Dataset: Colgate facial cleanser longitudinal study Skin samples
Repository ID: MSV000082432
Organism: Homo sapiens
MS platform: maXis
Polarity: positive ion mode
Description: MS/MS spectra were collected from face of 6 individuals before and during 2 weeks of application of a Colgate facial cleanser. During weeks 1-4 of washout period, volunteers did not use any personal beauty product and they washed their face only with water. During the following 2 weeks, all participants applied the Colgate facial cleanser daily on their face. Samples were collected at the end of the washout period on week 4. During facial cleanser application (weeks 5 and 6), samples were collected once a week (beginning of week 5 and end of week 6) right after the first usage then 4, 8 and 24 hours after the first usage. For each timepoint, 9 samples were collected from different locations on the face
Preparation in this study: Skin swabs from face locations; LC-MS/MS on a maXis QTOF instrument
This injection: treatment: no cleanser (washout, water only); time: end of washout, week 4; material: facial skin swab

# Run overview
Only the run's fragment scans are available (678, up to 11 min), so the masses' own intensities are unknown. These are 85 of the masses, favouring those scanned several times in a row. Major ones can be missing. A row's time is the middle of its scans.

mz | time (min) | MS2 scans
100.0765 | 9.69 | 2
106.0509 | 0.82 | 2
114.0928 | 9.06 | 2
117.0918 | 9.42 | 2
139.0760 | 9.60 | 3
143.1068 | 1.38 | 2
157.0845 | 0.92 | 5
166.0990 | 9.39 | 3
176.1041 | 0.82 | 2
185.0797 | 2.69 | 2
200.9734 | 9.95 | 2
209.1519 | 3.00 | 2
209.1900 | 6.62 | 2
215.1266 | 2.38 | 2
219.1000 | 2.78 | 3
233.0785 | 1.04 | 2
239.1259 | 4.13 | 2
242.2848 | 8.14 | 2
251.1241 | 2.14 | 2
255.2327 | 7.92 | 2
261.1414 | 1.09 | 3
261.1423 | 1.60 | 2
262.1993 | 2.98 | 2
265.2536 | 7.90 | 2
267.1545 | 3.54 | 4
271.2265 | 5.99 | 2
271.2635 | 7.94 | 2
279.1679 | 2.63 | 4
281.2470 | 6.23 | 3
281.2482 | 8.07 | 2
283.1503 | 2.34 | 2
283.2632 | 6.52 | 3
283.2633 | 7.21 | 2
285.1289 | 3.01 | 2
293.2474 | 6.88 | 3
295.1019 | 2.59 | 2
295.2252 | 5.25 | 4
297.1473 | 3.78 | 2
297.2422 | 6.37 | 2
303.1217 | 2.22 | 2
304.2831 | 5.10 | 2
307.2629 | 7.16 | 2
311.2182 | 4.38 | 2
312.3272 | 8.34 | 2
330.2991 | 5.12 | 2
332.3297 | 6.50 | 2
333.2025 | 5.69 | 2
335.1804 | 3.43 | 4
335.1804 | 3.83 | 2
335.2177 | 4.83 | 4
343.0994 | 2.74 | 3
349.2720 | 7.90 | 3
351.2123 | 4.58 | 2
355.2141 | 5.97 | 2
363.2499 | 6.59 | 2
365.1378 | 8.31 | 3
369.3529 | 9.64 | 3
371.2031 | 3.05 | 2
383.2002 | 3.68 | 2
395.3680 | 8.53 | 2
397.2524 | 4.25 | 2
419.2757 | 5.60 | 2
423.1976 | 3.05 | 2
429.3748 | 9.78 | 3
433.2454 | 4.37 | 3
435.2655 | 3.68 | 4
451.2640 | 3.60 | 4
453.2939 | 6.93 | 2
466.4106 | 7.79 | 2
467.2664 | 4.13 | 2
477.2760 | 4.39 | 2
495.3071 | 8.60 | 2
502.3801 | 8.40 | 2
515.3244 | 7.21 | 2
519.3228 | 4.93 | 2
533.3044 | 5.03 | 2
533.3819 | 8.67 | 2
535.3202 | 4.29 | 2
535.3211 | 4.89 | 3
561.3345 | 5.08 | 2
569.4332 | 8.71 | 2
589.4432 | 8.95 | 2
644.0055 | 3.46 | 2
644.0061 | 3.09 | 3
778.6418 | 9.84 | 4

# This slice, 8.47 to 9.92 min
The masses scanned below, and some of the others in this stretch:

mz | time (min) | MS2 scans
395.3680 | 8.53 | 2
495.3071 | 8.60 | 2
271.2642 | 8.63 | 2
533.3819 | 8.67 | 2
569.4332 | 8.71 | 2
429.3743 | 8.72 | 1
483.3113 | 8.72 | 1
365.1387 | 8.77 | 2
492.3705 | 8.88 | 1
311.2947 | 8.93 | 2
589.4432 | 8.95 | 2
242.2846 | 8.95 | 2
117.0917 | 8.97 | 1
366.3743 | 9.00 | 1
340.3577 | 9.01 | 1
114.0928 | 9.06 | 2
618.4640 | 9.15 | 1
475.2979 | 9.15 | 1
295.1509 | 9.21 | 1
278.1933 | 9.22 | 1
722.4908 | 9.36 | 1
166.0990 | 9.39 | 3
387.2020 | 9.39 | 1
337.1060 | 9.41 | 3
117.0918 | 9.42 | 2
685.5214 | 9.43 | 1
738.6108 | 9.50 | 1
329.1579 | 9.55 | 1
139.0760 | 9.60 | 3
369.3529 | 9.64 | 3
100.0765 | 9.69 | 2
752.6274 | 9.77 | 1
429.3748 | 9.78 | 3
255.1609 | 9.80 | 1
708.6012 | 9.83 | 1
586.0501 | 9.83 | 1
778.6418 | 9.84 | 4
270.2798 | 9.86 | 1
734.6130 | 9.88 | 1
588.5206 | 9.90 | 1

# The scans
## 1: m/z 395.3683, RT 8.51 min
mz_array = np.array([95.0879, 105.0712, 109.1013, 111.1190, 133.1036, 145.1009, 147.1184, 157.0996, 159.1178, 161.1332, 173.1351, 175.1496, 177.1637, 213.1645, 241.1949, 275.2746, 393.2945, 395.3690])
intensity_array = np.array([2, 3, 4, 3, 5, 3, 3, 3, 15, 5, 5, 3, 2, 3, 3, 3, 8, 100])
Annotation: Best ion formula, uncertain: C29H47+. This scan alone may not settle the call.
Assigned peaks:
- m/z 109.1013 C8H13+
- m/z 145.1009 C11H13+
- m/z 157.0996 C12H13+
- m/z 159.1178 C12H15+
- m/z 161.1332 C12H17+
- m/z 177.1637 C13H21+
- m/z 213.1645 C16H21+
- m/z 241.1949 C18H25+
- m/z 275.2746 C20H35+
- m/z 395.3690 C29H47+ precursor

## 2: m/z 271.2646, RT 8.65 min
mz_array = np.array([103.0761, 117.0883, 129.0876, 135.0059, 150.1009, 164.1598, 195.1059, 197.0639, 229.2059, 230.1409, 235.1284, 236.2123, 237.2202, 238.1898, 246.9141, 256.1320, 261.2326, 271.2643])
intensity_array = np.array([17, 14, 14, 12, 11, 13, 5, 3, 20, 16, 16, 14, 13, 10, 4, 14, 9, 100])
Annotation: Best ion formula, uncertain: C17H35O2+. This scan alone may not settle the call.

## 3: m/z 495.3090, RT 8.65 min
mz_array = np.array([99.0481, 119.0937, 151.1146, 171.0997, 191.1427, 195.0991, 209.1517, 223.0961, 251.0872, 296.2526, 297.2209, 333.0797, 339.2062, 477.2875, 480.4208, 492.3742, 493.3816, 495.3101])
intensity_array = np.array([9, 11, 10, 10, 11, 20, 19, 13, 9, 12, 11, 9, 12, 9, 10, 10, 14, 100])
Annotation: Best ion formula, uncertain: C24H48O8P+. This scan alone may not settle the call.

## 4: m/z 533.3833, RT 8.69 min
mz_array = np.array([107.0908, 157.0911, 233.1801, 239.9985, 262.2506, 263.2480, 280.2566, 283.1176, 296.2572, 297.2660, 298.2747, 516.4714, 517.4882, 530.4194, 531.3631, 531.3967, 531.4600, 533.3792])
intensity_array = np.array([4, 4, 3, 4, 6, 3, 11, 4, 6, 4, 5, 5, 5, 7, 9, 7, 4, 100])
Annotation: Formula: undetermined. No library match.

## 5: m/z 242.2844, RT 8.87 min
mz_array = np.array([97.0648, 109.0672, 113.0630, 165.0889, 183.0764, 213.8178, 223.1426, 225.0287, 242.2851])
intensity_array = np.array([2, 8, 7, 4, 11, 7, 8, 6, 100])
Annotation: Best ion formula, uncertain: C16H36N+.

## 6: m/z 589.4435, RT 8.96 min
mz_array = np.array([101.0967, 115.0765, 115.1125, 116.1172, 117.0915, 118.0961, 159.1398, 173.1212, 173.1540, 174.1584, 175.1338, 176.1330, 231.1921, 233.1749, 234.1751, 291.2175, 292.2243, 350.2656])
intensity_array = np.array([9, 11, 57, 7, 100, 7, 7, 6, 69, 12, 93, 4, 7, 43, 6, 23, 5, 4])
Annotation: By mass alone: 115.1125 C7H15O+, 115.0765 C6H11O2+, 101.0967 C6H13O+. Formula: undetermined. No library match.

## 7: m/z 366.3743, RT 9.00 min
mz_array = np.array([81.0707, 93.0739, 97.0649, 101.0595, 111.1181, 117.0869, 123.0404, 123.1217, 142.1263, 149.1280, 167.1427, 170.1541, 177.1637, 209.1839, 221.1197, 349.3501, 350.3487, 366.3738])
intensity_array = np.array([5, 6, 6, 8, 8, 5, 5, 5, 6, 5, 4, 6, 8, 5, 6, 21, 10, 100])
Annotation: Best ion formula, uncertain: C24H48NO+. This scan alone may not settle the call.

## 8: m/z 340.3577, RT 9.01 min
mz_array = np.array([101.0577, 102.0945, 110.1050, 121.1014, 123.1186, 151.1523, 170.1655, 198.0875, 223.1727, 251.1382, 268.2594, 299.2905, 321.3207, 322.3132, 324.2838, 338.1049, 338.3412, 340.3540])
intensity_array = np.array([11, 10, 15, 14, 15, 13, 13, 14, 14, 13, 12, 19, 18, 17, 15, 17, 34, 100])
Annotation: Best ion formula, uncertain: C22H46NO+. This scan alone may not settle the call.

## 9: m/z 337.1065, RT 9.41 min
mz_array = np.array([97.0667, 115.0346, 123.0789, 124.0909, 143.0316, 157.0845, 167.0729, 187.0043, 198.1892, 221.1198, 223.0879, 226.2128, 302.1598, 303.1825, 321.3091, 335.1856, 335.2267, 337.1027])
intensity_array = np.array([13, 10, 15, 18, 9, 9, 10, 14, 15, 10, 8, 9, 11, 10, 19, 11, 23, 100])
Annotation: Best ion formula, uncertain: C18H18NaO5+. This scan alone may not settle the call.

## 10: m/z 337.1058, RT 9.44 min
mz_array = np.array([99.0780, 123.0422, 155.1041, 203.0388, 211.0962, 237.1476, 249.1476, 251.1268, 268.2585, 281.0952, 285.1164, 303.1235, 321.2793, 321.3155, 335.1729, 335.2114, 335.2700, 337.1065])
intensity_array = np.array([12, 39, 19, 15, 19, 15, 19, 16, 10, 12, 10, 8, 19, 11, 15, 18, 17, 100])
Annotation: Best ion formula, uncertain: C18H18NaO5+. This scan alone may not settle the call.

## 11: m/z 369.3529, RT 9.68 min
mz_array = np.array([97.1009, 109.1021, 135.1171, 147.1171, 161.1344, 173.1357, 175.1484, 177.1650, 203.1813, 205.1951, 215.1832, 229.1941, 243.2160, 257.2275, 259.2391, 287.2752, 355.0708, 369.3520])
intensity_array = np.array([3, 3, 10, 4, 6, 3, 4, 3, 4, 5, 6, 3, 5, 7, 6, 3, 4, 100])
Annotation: Best ion formula, uncertain: C27H45+.

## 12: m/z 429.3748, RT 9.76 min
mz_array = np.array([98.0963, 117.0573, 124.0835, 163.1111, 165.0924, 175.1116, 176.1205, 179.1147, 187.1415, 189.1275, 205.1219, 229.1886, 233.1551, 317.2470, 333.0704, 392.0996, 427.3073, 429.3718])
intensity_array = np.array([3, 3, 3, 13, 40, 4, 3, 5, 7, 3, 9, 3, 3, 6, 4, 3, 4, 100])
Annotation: Ion formula C29H49O2+; adduct and structure open. This scan alone may not settle the call.

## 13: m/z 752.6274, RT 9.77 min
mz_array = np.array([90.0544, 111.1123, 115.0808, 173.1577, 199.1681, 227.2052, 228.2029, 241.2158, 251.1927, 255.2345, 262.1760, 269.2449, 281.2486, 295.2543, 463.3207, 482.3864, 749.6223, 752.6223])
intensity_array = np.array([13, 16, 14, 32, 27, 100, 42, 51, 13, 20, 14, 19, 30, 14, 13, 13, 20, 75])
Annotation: By mass alone: 90.0544 C3H8NO2+. Formula: undetermined. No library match.

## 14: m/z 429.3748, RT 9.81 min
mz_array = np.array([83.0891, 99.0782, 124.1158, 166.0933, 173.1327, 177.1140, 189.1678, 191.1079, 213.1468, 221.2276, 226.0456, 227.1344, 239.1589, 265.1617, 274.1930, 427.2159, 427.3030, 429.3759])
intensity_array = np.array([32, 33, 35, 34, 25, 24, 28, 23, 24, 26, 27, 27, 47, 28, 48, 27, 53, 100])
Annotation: Best ion formula, uncertain: C29H49O2+. This scan alone may not settle the call. Much of the strong signal is not assigned to this ion.

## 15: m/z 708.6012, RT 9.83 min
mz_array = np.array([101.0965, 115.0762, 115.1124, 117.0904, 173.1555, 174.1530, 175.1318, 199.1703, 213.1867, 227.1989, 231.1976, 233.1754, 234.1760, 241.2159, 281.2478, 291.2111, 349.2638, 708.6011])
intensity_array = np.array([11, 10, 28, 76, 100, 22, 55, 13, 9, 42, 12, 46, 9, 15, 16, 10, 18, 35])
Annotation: By mass alone: 115.1124 C7H15O+, 115.0762 C6H11O2+. Formula: undetermined. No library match.

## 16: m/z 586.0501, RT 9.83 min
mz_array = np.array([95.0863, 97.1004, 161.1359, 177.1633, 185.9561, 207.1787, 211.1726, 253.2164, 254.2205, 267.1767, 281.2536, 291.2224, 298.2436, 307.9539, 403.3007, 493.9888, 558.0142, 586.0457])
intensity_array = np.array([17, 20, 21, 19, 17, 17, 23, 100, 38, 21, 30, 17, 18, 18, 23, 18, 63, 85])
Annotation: By mass alone: 97.1004 C7H13+, 95.0863 C7H11+. Formula: undetermined. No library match.

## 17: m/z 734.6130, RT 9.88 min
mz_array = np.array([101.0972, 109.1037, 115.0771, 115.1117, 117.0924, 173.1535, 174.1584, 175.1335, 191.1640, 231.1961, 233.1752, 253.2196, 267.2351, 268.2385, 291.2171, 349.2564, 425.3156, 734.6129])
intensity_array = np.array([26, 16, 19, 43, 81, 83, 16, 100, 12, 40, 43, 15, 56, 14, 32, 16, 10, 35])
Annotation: By mass alone: 101.0972 C6H13O+. Formula: undetermined. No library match.

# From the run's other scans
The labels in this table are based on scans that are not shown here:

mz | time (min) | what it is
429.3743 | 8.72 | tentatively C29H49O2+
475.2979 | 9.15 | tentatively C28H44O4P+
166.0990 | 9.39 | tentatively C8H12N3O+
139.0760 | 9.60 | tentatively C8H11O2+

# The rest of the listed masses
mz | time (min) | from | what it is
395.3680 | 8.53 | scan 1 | tentatively C29H47+
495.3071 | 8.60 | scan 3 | tentatively C24H48O8P+
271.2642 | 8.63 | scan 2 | tentatively C17H35O2+
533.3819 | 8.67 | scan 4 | unassigned
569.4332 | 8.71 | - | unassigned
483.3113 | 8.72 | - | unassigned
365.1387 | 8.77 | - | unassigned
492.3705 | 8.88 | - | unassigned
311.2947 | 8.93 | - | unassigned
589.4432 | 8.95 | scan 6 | unassigned
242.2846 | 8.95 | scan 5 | tentatively C16H36N+
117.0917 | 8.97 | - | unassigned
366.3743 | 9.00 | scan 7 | tentatively C24H48NO+
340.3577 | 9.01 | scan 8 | tentatively C22H46NO+
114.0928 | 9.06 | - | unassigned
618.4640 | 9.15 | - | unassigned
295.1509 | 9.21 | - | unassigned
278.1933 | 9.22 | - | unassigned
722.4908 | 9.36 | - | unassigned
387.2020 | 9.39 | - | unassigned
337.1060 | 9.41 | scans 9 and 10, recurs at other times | tentatively C18H18NaO5+ (perhaps background, or a peak's tail)
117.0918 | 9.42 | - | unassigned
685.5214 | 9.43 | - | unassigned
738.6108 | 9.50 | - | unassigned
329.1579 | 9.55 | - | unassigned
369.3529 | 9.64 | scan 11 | tentatively C27H45+
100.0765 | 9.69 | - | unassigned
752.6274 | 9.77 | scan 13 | unassigned
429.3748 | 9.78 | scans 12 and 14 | probably C29H49O2+
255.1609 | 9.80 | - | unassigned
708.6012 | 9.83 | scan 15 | unassigned
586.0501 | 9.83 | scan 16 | unassigned
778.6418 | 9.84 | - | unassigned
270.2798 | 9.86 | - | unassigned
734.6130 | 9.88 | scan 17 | unassigned
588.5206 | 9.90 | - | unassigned